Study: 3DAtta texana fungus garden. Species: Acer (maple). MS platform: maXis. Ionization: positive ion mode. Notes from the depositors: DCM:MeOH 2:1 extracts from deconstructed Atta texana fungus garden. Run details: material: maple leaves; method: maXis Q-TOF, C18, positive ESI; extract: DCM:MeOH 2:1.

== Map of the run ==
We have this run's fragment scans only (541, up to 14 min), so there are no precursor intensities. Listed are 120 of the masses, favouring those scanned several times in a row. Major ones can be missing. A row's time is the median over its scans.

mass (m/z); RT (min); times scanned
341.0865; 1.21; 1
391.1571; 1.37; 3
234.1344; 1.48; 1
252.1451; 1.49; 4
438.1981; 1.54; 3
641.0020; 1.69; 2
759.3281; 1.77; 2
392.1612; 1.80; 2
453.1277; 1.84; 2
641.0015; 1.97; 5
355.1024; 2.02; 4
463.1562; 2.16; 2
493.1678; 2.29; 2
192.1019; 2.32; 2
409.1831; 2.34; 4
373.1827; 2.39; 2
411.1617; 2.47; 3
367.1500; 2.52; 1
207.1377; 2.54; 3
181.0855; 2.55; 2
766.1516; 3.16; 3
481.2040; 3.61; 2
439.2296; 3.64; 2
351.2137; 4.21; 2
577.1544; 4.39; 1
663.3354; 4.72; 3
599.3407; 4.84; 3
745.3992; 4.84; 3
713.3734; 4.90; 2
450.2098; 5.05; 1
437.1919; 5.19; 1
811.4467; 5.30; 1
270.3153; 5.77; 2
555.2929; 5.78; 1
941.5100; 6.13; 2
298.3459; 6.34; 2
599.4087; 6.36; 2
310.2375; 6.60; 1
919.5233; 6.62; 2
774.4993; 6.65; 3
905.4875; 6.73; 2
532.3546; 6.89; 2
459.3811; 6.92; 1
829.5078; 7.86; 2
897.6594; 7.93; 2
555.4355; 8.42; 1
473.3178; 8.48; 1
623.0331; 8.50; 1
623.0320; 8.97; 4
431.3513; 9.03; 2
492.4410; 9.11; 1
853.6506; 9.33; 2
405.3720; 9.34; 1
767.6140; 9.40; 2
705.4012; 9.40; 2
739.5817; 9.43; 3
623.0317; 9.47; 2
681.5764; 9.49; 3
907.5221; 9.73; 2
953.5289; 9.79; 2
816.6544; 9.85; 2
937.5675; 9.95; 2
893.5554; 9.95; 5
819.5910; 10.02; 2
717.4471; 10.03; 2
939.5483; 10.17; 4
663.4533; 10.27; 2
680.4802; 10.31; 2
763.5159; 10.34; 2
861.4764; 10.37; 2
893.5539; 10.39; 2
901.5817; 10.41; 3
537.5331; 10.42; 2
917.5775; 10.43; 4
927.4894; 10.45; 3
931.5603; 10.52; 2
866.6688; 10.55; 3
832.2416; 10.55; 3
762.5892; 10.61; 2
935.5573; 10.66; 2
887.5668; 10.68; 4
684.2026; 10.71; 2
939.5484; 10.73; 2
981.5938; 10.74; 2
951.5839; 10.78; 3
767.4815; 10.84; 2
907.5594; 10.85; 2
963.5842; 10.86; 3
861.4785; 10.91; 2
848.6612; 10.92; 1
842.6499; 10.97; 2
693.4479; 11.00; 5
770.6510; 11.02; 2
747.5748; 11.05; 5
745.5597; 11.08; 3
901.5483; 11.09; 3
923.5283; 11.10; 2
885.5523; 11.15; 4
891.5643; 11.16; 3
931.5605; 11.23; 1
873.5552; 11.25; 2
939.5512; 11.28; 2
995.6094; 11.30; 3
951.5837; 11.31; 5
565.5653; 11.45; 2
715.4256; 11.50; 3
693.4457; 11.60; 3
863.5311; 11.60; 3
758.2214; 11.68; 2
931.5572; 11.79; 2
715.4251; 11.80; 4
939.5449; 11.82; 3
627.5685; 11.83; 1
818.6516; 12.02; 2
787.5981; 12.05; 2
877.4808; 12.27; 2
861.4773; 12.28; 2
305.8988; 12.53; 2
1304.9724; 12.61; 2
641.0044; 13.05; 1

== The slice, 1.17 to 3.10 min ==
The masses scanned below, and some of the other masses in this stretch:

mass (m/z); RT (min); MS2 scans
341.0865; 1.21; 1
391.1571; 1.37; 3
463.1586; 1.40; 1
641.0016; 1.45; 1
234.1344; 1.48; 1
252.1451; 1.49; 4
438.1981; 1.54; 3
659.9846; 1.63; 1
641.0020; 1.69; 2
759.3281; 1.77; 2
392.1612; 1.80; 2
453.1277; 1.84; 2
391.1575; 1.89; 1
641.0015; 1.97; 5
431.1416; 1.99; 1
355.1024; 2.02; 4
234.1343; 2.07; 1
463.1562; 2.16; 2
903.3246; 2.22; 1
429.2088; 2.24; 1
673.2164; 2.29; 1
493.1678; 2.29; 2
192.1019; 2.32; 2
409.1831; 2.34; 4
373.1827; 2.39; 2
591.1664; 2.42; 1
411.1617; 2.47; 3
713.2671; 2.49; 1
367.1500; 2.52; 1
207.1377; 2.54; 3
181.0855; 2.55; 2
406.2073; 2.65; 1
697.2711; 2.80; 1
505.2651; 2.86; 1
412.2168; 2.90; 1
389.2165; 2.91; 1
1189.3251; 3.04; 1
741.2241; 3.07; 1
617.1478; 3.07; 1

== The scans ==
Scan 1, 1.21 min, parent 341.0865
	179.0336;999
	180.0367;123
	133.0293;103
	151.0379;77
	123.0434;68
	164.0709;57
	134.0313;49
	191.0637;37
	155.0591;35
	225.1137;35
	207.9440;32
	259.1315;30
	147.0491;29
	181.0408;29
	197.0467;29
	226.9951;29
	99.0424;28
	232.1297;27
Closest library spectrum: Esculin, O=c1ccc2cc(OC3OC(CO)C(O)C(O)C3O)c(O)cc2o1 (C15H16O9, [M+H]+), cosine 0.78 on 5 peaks; too weak to name it. Neutral losses: C6H10O5 to 179.0336.

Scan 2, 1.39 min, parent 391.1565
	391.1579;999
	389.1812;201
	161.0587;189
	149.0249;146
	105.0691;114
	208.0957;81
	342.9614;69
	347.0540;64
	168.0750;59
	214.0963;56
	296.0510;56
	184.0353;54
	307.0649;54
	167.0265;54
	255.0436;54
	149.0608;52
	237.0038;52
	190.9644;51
Low-mass fragments fit 105.0691 C8H9+.

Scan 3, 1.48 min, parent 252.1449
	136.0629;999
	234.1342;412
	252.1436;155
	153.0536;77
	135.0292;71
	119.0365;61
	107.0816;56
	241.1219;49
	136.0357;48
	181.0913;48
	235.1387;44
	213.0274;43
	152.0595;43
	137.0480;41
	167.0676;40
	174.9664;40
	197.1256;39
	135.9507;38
Ion C11H18N5O2+, likely [M+H]+ of C11H17N5O2; structure open. Estimated probability 0.82. Likely class: Imidazopyrimidines.
Peak assignments:
  107.0816 = C3H11N2O2+
  135.0292 = C5H3N4O+
  136.0629 = C7H8N2O+•
  234.1342 = C11H16N5O+ (loss of H2O)
  252.1436 = C11H18N5O2+ precursor

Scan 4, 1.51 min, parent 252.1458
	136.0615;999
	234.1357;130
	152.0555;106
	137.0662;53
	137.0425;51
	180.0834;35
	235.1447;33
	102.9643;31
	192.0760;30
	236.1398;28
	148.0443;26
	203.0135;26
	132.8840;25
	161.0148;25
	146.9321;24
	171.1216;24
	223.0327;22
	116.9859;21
Ion C11H18N5O2+, likely [M+H]+ of C11H17N5O2; structure open. Estimated probability 0.81. Likely class: Imidazopyrimidines. This scan alone may not settle the call.
Peak assignments:
  136.0615 = C5H6N5+
  152.0555 = C5H6N5O+
  234.1357 = C11H16N5O+ (loss of H2O)

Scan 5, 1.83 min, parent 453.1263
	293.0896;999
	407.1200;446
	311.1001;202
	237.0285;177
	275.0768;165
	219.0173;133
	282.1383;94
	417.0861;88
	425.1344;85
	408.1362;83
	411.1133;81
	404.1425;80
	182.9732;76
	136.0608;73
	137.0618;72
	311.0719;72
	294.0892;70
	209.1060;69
Candidate ion formulas, none certain: C16H26N2O11P+, score 0.20. Neutral losses: CH2O2 to 407.1200.

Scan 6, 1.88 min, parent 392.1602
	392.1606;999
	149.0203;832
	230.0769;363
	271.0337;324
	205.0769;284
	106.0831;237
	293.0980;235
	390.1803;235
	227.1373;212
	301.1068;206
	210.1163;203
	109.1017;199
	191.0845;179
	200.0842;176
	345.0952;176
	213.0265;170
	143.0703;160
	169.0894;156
Low-mass fragments fit 109.1017 C8H13+.

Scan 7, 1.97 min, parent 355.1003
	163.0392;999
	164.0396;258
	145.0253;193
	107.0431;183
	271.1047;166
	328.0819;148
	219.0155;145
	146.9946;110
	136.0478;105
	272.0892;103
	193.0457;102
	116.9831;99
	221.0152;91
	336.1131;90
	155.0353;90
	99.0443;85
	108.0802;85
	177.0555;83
Composition C16H19O9+; not identified further. This scan alone may not settle the call.

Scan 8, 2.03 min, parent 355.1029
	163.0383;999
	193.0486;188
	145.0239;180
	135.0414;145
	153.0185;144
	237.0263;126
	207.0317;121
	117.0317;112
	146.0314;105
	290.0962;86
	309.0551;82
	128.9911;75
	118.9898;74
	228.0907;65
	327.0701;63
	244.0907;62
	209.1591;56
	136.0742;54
Composition C16H19O9+; not identified further. Estimated probability 0.99. Likely class: Cinnamic acids and derivatives.
Peak assignments:
  153.0185 = C7H5O4+
  163.0383 = C9H7O3+
  193.0486 = C10H9O4+
  327.0701 = C14H15O9+ (loss of C2H4)

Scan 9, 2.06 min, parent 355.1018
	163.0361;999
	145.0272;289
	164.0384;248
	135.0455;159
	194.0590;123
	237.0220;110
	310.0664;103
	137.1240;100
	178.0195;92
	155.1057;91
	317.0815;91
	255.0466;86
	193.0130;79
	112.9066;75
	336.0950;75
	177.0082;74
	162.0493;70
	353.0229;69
Ion C16H19O9+, likely [M+H]+ of C16H18O9; structure open. Much of the strong signal is not assigned to this ion.

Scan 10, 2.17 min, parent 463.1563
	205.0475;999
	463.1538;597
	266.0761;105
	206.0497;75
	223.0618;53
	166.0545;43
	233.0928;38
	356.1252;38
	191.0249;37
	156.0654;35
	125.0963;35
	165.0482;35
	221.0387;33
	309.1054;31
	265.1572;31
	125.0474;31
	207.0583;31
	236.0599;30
Ion C21H28NaO10+, likely [M+Na]+ of C21H28O10; structure open. This scan alone may not settle the call. Estimated probability 0.81.
Possible structures for C21H28O10 [M+Na]+ (probability):
  COc1cc(C(O)C(CO)Oc2c(OC)cc(C(O)C(O)CO)cc2OC)ccc1O 0.32
  none of these 0.68
Peak assignments:
  205.0475 = C9H10NaO4+
  266.0761 = C11H15NaO6+•
  463.1538 = C21H28NaO10+ precursor

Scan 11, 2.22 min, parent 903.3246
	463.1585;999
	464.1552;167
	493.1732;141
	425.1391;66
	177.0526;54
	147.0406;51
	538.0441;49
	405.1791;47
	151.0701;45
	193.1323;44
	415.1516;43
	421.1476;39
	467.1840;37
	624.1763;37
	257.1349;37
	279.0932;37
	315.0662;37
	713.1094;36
Elutes with scan 10, and the two masses fit one molecule, C21H28O10, as [M+Na]+ there and [2M+Na]+ here. The ion is then C42H56NaO20+.
Peak assignments:
  147.0406 = C7H8NaO2+
  177.0526 = C8H10NaO3+
  493.1732 = C17H33O16+

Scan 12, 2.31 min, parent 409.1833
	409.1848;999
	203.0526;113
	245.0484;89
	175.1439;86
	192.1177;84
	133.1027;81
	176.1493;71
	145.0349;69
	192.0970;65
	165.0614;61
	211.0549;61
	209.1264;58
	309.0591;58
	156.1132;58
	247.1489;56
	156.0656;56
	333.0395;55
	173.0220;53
Best ion formula, uncertain: C19H30NaO8+. This scan alone may not settle the call.

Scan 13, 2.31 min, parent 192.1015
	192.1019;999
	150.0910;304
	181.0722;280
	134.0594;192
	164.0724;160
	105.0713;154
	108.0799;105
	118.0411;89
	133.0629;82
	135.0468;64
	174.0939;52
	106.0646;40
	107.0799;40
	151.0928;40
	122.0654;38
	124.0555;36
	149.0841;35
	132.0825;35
Composition C11H14NO2+; not identified further. This scan alone may not settle the call.

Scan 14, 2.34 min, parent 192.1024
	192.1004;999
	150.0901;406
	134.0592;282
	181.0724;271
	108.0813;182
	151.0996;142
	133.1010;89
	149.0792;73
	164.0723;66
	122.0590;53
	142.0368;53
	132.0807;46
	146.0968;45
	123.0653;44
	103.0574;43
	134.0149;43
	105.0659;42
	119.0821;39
Composition C11H14NO2+; not identified further. Estimated probability 1.00.
Peak assignments:
  108.0813 = C7H10N+ (loss of C4H4O2)
  122.0590 = C7H8NO+ (loss of C4H6O)
  132.0807 = C9H10N+ (loss of C2H4O2)
  133.1010 = C10H13+ (loss of CHNO2)
  134.0592 = C8H8NO+ (loss of C3H6O)
  146.0968 = C10H12N+ (loss of CH2O2)
  150.0901 = C9H12NO+ (loss of C2H2O)
  151.0996 = C9H13NO+•
  192.1004 = C11H14NO2+ precursor

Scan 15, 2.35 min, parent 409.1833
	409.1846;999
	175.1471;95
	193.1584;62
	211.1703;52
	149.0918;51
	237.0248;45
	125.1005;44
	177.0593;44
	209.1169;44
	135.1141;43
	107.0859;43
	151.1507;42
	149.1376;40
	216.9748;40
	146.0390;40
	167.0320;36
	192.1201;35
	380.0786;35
Best ion formula, uncertain: C19H30NaO8+.

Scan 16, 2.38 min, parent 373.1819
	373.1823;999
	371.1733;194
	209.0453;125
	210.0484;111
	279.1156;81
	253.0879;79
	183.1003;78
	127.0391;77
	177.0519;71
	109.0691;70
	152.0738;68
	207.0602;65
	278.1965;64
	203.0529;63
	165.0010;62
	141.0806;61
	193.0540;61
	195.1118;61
Low-mass fragments fit 127.0391 C6H7O3+.

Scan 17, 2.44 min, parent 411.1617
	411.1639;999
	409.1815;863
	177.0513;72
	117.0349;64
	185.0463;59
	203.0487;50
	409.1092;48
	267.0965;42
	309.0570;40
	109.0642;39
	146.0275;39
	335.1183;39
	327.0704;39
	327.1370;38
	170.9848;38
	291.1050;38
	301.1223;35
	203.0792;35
Best ion formula, uncertain: C18H28NaO9+. Another ion of the same compound would help confirm this.

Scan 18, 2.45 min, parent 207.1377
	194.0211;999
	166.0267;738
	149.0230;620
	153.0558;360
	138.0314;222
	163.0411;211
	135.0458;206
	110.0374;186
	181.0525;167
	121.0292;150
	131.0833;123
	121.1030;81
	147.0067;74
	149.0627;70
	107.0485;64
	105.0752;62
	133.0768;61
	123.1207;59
Best ion formula, uncertain: C13H19O2+. This scan alone may not settle the call. Much of the strong signal is not assigned to this ion.

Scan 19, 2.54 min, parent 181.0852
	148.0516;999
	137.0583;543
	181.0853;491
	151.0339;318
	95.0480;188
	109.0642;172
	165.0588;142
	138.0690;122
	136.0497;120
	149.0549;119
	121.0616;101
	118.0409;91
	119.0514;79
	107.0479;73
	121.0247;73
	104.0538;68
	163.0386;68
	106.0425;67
Ion C10H13O3+, likely [M+H]+ of C10H12O3; structure open.

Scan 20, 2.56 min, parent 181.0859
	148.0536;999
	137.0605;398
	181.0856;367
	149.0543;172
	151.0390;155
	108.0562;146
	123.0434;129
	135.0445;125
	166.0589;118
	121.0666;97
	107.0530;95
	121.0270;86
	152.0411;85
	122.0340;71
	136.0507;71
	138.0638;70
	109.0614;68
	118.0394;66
Composition C10H13O3+; not identified further. This scan alone may not settle the call.

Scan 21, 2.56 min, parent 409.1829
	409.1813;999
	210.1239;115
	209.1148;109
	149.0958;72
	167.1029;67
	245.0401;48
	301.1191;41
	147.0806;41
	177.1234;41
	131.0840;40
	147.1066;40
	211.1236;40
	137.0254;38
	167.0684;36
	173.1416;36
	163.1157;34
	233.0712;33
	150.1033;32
Best ion formula, uncertain: C19H30NaO8+. This scan alone may not settle the call.

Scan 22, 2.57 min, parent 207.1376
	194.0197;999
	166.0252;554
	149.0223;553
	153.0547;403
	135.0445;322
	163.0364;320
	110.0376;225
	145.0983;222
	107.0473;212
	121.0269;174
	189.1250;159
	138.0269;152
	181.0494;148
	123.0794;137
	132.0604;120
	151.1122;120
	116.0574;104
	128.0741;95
Best ion formula, uncertain: C13H19O2+. Much of the strong signal is not assigned to this ion.

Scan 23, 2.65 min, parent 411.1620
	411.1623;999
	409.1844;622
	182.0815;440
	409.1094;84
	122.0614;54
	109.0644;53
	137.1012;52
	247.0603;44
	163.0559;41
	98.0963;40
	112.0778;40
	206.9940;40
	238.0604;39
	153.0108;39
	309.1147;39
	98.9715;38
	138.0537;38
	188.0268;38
Low-mass fragments fit 98.0963 C6H12N+.

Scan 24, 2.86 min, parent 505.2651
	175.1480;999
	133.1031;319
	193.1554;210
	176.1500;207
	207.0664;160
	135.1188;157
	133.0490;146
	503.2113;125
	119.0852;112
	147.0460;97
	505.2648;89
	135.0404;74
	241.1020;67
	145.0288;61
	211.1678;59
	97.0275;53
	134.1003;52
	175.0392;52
Best ion formula, uncertain: C24H41O11+. Estimated probability 0.63. Likely class: Fatty Acyls.
Peak assignments:
  97.0275 = C5H5O2+
  119.0852 = C9H11+
  133.0490 = C5H9O4+
  145.0288 = C9H5O2+
  175.0392 = C10H7O3+
  175.1480 = C13H19+
  211.1678 = C13H23O2+
  241.1020 = C19H13+
  505.2648 = C24H41O11+ precursor

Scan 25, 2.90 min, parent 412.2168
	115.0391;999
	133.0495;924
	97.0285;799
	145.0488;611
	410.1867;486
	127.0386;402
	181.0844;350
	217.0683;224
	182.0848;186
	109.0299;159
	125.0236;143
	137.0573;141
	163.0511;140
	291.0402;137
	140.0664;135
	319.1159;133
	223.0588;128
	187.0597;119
Best ion formula, uncertain: C17H34NO10+. Estimated probability 0.63.
Possible structures for C17H30O10 [M+NH4]+ (probability):
  3-Hexenylvicianoside, CCC=CCCOC1OC(COC2OCC(O)C(O)C2O)C(O)C(O)C1O 0.14
  CC(C)=CCCOC1OC(COC2OCC(O)(CO)C2O)C(O)C(O)C1O 0.08
  CCCC=CCOC1OCC(O)C(O)C1OC1OC(CO)C(O)C(O)C1O 0.06
  CCC=CCCOC1OC(CO)C(O)C(O)C1OC1OCC(O)C(O)C1O 0.06
  CCC=CCCOC1OC(COC2OC(CO)C(O)C2O)C(O)C(O)C1O 0.04
  none of these 0.62
Peak assignments:
  97.0285 = C5H5O2+
  115.0391 = C5H7O3+
  125.0236 = C6H5O3+
  127.0386 = C6H7O3+
  133.0495 = C5H9O4+
  145.0488 = C6H9O4+
  187.0597 = C8H11O5+
  223.0588 = C11H11O5+

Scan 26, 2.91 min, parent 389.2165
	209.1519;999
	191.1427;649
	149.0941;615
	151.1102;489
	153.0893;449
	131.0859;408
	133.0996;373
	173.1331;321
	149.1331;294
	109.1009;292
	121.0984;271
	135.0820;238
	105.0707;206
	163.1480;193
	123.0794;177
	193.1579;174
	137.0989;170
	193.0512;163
Neutral losses: C6H12O6 to 209.1519. Low-mass fragments fit 173.1331 C13H17+, 163.1480 C12H19+, 149.1331 C11H17+, 131.0859 C10H11+, 109.1009 C8H13+, 105.0707 C8H9+.

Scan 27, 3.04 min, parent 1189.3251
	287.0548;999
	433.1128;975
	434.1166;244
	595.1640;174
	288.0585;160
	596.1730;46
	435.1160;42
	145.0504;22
Composition C54H61O30+; not identified further. Estimated probability 0.99. Likely class: Flavonoids.
Peak assignments:
  287.0548 = C15H11O6+
  433.1128 = C21H21O10+

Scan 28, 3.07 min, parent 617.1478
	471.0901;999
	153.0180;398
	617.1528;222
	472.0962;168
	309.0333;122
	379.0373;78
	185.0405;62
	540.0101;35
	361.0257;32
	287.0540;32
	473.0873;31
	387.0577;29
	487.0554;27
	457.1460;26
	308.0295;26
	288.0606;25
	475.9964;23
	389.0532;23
Ion C27H30NaO15+, likely [M+Na]+ of C27H30O15; structure open. Estimated probability 0.90. Likely class: Flavonoids.
Peak assignments:
  153.0180 = C7H5O4+
  471.0901 = C21H20NaO11+
  617.1528 = C27H30NaO15+ precursor

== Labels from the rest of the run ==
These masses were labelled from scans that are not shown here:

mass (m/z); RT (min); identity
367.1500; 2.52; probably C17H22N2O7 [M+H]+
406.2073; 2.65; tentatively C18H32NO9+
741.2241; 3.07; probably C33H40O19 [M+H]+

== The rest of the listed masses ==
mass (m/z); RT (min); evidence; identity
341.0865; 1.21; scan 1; unknown
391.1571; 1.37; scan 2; unknown
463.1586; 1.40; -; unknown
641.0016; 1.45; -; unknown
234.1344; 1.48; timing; probably [M+H-H2O]+ of the molecule that gives 252.1451 (C11H17N5O2)
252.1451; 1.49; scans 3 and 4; probably C11H17N5O2 [M+H]+
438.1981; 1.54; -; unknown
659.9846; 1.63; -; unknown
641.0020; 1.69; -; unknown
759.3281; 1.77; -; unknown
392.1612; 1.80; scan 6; unknown
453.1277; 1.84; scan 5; unknown
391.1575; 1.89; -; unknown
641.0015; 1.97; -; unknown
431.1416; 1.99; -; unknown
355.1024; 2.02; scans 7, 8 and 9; probably C16H18O9 [M+H]+ (the spectrum may be mixed)
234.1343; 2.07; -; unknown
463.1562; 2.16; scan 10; probably C21H28O10 [M+Na]+
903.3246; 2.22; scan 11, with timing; probably [2M+Na]+ of the molecule that gives 463.1562 (C21H28O10)
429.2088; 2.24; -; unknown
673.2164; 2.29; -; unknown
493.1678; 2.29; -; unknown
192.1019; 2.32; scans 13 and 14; probably C11H14NO2+
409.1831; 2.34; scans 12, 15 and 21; tentatively C19H30NaO8+
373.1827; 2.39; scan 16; unknown
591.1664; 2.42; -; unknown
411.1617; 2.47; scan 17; tentatively C18H28NaO9+
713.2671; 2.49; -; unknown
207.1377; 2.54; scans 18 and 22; tentatively C13H19O2+ (the spectrum may be mixed)
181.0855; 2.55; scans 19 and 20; probably C10H12O3 [M+H]+
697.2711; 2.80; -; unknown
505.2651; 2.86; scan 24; tentatively C24H41O11+
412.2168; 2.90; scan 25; tentatively C17H34NO10+
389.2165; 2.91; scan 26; unknown
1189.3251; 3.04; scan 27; C54H61O30+
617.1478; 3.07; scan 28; probably C27H30O15 [M+Na]+

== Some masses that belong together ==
- At 1.49 min, 2 masses probably come from one molecule, C11H17N5O2: 252.1451 [M+H]+ and 234.1344 [M+H-H2O]+.
- At 2.16 min, 2 masses probably come from one molecule, C21H28O10: 463.1562 [M+Na]+ and 903.3246 [2M+Na]+.